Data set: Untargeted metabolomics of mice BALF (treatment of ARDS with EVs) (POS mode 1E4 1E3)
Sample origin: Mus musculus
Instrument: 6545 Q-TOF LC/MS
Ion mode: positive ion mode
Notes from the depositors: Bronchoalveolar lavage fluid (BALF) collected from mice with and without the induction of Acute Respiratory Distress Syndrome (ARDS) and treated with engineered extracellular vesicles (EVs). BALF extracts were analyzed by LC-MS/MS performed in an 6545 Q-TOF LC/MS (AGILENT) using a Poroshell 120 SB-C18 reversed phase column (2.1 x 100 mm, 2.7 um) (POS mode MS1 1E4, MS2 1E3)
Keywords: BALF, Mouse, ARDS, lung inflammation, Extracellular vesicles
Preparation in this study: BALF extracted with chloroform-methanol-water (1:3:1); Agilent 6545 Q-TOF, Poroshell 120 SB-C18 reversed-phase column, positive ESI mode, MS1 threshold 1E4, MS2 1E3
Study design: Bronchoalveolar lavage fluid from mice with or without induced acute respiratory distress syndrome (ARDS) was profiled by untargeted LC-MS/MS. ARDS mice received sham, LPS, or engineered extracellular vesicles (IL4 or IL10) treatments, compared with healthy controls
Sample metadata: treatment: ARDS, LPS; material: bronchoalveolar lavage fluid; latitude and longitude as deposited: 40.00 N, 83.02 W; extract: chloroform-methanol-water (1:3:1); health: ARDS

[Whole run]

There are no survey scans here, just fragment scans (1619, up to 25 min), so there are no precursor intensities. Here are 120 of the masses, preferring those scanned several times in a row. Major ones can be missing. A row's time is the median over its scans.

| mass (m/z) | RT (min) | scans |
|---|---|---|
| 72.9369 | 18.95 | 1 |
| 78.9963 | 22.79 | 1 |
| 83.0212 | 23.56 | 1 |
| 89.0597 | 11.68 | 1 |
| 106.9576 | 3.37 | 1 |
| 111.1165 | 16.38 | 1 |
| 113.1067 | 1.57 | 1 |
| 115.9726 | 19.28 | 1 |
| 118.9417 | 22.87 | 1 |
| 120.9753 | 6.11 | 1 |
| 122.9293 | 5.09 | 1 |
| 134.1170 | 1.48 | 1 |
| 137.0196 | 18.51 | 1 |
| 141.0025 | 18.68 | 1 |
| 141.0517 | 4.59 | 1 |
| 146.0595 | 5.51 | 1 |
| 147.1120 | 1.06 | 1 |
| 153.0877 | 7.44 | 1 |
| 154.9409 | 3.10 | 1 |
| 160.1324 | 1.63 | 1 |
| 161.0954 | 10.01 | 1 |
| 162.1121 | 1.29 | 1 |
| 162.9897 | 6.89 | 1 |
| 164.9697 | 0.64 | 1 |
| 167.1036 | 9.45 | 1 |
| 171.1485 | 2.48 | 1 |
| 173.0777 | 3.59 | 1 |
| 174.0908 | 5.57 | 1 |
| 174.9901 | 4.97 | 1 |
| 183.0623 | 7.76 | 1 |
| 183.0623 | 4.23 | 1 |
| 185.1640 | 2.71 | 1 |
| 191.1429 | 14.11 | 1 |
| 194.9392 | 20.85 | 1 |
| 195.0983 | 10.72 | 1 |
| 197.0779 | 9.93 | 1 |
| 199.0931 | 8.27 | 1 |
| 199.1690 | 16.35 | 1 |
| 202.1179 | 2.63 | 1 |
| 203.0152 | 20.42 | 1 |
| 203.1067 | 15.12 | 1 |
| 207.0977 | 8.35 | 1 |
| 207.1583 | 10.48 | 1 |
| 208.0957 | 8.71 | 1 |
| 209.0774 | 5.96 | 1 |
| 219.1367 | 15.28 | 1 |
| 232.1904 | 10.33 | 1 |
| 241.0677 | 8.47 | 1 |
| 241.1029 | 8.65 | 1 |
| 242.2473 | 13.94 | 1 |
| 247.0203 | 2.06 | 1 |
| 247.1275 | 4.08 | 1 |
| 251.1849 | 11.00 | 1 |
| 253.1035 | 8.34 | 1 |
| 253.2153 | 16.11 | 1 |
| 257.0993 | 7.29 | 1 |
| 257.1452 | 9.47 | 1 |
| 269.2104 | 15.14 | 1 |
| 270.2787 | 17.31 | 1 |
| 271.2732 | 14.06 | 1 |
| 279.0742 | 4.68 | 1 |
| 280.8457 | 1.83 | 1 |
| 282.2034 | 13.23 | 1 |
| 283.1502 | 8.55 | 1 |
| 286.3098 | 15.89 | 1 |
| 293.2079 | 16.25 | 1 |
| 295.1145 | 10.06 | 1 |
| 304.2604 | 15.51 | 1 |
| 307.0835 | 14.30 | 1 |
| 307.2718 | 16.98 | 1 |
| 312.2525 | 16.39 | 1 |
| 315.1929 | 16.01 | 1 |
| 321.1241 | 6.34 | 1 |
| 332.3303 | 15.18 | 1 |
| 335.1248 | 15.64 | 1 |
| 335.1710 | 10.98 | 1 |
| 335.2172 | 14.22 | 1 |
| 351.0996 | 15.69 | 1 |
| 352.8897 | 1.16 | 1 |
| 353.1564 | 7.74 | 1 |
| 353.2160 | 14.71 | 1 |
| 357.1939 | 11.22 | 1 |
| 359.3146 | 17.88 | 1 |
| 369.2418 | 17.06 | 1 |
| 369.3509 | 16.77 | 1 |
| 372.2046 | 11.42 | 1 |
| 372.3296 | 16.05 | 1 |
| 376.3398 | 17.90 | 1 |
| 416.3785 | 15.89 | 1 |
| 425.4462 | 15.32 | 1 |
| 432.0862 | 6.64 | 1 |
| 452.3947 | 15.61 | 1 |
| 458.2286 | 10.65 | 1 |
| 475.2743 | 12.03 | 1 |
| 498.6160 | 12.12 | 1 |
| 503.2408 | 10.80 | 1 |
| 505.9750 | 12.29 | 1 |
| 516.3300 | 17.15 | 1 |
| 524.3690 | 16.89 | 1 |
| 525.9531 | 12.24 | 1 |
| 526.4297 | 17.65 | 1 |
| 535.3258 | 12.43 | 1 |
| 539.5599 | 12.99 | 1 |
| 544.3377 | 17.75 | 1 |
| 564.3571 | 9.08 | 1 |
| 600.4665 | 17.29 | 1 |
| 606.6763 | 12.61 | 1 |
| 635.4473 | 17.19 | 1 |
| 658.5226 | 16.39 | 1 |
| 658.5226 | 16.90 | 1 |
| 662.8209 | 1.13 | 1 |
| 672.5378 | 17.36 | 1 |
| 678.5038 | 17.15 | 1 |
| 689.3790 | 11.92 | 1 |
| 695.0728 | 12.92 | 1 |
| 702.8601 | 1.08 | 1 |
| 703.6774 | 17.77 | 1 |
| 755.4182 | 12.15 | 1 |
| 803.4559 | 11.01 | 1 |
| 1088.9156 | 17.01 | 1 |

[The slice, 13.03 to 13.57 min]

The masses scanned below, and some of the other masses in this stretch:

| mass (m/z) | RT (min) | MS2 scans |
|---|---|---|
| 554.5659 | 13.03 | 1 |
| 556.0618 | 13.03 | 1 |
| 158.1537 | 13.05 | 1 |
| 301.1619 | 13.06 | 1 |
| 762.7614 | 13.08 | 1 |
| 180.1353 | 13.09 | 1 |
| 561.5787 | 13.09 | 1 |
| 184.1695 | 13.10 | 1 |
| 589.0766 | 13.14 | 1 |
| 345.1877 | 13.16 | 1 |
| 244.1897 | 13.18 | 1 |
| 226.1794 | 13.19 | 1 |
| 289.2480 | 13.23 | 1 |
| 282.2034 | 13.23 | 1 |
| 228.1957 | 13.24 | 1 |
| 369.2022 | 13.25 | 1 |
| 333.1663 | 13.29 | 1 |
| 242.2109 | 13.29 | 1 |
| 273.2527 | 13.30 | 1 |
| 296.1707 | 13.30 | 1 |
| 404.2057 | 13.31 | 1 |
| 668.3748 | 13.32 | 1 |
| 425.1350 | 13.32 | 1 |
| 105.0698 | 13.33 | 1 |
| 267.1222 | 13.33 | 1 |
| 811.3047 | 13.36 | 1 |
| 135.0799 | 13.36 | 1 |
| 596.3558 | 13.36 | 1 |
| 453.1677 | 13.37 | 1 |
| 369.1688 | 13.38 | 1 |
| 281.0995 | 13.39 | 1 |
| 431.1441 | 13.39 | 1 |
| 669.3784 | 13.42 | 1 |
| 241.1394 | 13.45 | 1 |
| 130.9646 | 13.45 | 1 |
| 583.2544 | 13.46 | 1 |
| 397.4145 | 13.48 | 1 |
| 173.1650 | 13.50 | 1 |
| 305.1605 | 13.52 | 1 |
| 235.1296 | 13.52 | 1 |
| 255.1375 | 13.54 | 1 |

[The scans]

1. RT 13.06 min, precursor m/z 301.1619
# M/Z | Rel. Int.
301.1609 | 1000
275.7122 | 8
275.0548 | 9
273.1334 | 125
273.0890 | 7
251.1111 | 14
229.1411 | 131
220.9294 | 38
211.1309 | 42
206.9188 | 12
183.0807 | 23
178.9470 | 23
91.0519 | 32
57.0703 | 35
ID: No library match. Formula candidates: C15H25O6+, score 0.34.

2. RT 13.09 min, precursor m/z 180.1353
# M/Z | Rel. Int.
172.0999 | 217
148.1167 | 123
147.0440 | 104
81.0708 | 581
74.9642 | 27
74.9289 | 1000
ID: Composition C9H19NNaO+; not identified further. Another ion of the same compound would help confirm this. Some main peaks are unassigned, so the spectrum may be mixed.

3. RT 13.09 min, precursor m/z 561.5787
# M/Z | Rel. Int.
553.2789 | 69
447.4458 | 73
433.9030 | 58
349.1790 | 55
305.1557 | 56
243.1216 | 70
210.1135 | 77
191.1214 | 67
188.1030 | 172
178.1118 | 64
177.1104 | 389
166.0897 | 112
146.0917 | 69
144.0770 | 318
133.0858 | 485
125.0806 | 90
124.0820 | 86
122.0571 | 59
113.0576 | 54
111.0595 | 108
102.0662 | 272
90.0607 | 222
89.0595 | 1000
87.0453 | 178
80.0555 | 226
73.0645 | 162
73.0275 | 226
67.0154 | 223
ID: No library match. Formula: undetermined.

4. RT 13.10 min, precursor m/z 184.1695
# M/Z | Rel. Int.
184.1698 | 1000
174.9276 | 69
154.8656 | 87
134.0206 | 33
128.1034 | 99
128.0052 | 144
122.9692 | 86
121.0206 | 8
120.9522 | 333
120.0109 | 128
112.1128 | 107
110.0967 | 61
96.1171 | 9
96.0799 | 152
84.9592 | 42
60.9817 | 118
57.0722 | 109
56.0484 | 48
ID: Tentative composition C11H22NO+. A better scan would help confirm this.

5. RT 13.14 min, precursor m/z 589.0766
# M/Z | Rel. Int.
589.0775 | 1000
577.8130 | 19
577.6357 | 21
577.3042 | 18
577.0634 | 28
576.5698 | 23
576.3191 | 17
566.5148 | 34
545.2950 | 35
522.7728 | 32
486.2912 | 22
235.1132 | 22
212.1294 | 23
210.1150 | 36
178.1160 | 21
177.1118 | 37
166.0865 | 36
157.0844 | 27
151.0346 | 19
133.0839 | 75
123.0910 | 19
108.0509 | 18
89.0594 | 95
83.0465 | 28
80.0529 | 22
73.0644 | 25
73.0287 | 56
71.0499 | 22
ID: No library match. Formula: undetermined.

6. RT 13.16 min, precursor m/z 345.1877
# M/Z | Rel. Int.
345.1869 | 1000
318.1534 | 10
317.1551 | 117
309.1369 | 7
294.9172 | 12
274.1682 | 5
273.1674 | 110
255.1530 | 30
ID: Tentatively 2-[2-[2-(2-butoxyethoxy)ethoxy]ethoxy]ethyl ethyl carbonate, CCCCOCCOCCOCCOCCOC(=O)OCC (C15H30O7, [M+Na]+). Another ion of the same compound would help confirm this. Confidence 0.60.
Peaks:
- 317.1551 C13H26NaO7+ (C2H4 lost)
- 345.1869 C15H30NaO7+ (precursor)

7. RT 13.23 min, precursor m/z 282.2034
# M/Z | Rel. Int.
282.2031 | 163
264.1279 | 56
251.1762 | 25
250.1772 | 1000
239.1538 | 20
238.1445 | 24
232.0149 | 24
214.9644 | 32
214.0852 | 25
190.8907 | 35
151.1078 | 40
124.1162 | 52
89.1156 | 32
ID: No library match. Formula candidates: C16H28NO3+, score 0.14. Mass differences fit CH4O to 250.1772.

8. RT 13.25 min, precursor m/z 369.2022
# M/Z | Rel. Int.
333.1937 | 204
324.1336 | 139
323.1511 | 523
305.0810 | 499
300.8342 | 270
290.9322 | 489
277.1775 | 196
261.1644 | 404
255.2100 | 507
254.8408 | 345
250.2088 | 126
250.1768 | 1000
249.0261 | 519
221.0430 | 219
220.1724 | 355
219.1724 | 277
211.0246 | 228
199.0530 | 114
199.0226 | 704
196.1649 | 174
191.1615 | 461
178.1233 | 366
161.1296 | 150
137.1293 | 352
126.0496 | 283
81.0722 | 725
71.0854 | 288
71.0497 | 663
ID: Tentative composition C21H30NaO4+. Another ion of the same compound would help confirm this. Some main peaks are unassigned, so the spectrum may be mixed.

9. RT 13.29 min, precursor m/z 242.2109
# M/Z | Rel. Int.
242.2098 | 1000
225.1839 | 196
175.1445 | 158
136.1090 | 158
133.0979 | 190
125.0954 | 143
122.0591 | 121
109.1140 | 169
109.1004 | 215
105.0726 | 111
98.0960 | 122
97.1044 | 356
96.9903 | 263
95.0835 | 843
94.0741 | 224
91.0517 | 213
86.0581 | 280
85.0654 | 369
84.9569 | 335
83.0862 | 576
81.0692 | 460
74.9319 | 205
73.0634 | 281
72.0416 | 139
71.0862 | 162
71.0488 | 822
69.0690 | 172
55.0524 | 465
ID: Composition C14H28NO2+; not identified further.

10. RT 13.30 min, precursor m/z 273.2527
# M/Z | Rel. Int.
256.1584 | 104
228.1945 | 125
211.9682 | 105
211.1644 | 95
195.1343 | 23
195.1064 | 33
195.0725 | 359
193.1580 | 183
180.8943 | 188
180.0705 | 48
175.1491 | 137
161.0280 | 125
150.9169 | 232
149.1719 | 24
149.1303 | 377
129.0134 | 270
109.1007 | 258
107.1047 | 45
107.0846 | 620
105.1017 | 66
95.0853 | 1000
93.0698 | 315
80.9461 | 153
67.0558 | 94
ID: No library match. Formula: undetermined. Mass differences fit C2H7N to 228.1945.

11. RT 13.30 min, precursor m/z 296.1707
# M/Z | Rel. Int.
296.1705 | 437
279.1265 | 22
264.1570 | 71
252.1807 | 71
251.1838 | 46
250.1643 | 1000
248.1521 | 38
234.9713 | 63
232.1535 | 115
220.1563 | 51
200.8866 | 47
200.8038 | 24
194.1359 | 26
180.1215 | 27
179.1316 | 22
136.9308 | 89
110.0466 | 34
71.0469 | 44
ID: Tentatively 3-methyl-2-(2,3,4,5,6-pentahydroxyhexylamino)pentanoic acid, CCC(C)C(NCC(O)C(O)C(O)C(O)CO)C(=O)O or a related isomer (C12H25NO7, [M+H]+). Confidence 0.59.
Peaks:
- 232.1535 C11H22NO4+ (CH2O2 + H2O lost)
- 250.1643 C11H24NO5+ (CH2O2 lost)
- 252.1807 C11H26NO5+ (CO2 lost)
- 296.1705 C12H26NO7+ (precursor)

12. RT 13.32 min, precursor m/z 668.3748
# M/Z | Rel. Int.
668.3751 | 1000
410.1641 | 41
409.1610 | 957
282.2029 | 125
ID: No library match. Formula candidates: C31H59NO12P+, score 0.32.

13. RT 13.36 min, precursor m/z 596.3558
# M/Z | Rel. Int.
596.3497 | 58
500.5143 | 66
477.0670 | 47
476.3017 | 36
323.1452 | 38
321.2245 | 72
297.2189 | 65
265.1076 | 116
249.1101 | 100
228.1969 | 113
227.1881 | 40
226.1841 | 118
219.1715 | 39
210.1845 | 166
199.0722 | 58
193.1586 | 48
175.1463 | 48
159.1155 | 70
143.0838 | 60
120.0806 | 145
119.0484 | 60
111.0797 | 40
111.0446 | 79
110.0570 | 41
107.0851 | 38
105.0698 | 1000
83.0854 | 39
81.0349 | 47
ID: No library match. Formula: undetermined.

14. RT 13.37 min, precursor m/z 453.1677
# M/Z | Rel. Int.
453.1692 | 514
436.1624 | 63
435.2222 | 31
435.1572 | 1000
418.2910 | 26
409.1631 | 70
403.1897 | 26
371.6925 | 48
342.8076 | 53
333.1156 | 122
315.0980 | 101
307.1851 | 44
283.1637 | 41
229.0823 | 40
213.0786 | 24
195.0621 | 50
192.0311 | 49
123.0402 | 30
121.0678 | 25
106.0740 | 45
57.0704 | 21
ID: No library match. Formula candidates: C21H29N2O7S+, score 0.25; C21H27ClFN4O4+, score 0.16. Mass differences fit H2O to 435.1572.

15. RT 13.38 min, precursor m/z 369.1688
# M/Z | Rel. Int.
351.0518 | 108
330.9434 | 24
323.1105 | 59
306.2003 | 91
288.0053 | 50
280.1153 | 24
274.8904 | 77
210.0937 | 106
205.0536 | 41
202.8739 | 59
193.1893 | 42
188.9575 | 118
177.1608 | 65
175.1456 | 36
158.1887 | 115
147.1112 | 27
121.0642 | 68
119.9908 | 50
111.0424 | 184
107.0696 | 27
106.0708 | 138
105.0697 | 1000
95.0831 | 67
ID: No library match. Formula: undetermined.

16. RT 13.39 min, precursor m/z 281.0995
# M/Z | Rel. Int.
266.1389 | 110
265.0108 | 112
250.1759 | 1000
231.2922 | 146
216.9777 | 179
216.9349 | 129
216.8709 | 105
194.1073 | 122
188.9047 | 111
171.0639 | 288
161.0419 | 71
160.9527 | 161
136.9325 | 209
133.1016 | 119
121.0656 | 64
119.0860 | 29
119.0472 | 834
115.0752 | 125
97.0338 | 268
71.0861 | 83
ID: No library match. Formula: undetermined. Mass differences fit C6H10O5 to 119.0472.

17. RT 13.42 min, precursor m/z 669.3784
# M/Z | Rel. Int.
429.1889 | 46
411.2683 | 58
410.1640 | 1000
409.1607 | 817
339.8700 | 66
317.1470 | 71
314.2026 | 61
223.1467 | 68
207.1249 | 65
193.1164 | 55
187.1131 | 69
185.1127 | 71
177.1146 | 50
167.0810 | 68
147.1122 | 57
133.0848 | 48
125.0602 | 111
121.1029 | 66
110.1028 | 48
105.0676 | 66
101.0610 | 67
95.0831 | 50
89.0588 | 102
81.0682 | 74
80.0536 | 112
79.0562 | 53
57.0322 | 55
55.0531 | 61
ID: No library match. Formula: undetermined.

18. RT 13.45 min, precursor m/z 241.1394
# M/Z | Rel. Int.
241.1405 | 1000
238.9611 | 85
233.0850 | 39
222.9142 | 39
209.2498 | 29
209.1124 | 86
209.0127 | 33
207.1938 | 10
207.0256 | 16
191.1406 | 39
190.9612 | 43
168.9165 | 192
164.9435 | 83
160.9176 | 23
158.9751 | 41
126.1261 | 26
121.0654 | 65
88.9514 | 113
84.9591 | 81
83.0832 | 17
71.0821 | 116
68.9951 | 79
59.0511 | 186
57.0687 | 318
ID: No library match. Formula: undetermined. Mass differences fit CH4O to 209.1124.

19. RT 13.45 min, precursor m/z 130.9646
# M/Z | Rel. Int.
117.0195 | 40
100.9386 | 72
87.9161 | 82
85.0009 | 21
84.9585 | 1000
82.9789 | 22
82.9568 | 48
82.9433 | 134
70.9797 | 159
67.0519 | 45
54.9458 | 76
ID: Reads as inorganic or metal-containing ion. Confidence 0.80.

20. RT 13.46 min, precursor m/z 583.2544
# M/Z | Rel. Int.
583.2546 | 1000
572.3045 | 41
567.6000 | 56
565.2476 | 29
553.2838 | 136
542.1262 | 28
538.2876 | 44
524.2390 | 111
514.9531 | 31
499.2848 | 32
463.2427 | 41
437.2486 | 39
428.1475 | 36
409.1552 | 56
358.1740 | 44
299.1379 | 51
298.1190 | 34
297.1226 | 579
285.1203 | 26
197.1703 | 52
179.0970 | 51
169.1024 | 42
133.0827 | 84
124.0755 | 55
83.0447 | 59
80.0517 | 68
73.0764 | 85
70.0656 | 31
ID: Tentative composition C33H35N4O6+. Confidence 0.80.
Possible structures for C33H34N4O6 [M+H]+ (probability):
- 0.07 C=CC1=C(C)C(=O)NC1=Cc1[nH]c(Cc2[nH]c3c(c2CCC(=O)O)C(C)C2=C(C=C)C(=O)NC2=C3)c(CCC(=O)O)c1C
- 0.05 COc1cc2c(cc1OCCCOc1cc3c(cc1OC)C(=O)N1C=C(C4CC4)CC1C=N3)N=CC1CC(C)=CN1C2=O
- 0.88 other
Peaks:
- 70.0656 C4H8N+
- 73.0764 C3H9N2+
- 124.0755 C7H10NO+
- 285.1203 C16H17N2O3+
- 297.1226 C17H17N2O3+
- 299.1379 C17H19N2O3+
- 358.1740 C19H24N3O4+
- 428.1475 C26H22NO5+
- 583.2546 C33H35N4O6+ (precursor)

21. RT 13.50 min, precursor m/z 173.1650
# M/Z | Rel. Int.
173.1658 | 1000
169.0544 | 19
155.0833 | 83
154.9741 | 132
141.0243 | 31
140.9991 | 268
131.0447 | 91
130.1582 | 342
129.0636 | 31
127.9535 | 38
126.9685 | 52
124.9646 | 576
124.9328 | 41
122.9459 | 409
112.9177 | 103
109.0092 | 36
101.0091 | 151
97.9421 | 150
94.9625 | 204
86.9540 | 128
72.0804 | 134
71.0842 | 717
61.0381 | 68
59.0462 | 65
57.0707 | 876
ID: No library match. Formula: undetermined. Mass differences fit HNCO to 130.1582.

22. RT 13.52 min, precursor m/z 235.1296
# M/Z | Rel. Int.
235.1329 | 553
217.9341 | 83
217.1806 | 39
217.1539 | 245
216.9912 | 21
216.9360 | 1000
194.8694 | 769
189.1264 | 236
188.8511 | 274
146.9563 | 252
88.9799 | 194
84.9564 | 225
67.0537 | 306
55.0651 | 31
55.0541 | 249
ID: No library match. Formula: undetermined.

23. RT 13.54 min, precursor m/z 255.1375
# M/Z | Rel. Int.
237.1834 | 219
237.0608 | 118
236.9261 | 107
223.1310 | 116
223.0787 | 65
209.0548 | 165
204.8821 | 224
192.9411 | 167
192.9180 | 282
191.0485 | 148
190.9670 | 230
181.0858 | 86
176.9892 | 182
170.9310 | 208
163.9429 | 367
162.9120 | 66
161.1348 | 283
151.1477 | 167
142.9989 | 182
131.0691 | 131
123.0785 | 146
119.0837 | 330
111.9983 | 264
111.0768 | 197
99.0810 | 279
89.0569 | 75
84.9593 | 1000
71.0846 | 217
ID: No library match. Formula: undetermined.

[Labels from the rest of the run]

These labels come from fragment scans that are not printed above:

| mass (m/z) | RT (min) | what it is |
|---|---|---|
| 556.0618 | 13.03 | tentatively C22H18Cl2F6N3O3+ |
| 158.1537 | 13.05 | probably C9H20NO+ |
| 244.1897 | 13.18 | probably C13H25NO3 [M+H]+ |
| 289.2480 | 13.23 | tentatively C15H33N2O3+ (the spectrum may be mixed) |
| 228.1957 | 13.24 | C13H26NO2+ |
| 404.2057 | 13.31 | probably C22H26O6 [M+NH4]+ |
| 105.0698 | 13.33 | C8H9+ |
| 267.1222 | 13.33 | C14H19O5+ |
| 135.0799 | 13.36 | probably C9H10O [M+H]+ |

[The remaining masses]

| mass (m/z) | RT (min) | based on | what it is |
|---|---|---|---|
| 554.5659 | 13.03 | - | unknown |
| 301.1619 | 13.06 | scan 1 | unknown |
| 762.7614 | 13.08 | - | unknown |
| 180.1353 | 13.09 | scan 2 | probably C9H19NNaO+ (the spectrum may be mixed) |
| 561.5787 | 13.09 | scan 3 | unknown |
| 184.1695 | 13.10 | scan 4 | tentatively C11H22NO+ |
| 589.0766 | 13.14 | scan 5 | unknown |
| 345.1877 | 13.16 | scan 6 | tentatively 2-[2-[2-(2-butoxyethoxy)ethoxy]ethoxy]ethyl ethyl carbonate, C15H30O7 [M+Na]+, usually a lab contaminant |
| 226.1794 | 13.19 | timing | probably [M+H-H2O]+ of the molecule that gives 244.1897 (C13H25NO3) |
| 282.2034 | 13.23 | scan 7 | unknown |
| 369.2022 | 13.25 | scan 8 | tentatively C21H30NaO4+ (the spectrum may be mixed) |
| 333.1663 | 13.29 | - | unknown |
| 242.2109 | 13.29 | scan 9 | probably C14H28NO2+ |
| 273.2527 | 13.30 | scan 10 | unknown |
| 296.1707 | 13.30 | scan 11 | tentatively 3-methyl-2-(2,3,4,5,6-pentahydroxyhexylamino)pentanoic acid or an isomer, C12H25NO7 [M+H]+ |
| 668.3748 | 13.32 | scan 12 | unknown |
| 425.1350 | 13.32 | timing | probably [M+K]+ of the molecule that gives 404.2057 (C22H26O6) |
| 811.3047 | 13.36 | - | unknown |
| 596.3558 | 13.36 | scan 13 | unknown |
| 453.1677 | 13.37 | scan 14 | unknown |
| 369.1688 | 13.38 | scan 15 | unknown |
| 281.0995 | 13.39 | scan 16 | unknown |
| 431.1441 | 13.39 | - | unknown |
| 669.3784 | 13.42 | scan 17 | unknown |
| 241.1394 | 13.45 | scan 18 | unknown |
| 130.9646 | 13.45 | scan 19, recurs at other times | probably an inorganic or metal-containing ion (perhaps background, or a peak's tail) |
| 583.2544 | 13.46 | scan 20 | tentatively C33H35N4O6+ |
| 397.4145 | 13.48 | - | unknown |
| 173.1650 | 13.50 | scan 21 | unknown |
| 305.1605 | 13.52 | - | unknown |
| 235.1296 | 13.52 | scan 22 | unknown |
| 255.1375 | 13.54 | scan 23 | unknown |

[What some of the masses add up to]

- At 13.18 min, 2 masses probably come from one molecule, C13H25NO3: 244.1897 [M+H]+ and 226.1794 [M+H-H2O]+.
- At 13.31 min, 2 masses probably come from one molecule, C22H26O6: 404.2057 [M+NH4]+ and 425.1350 [M+K]+.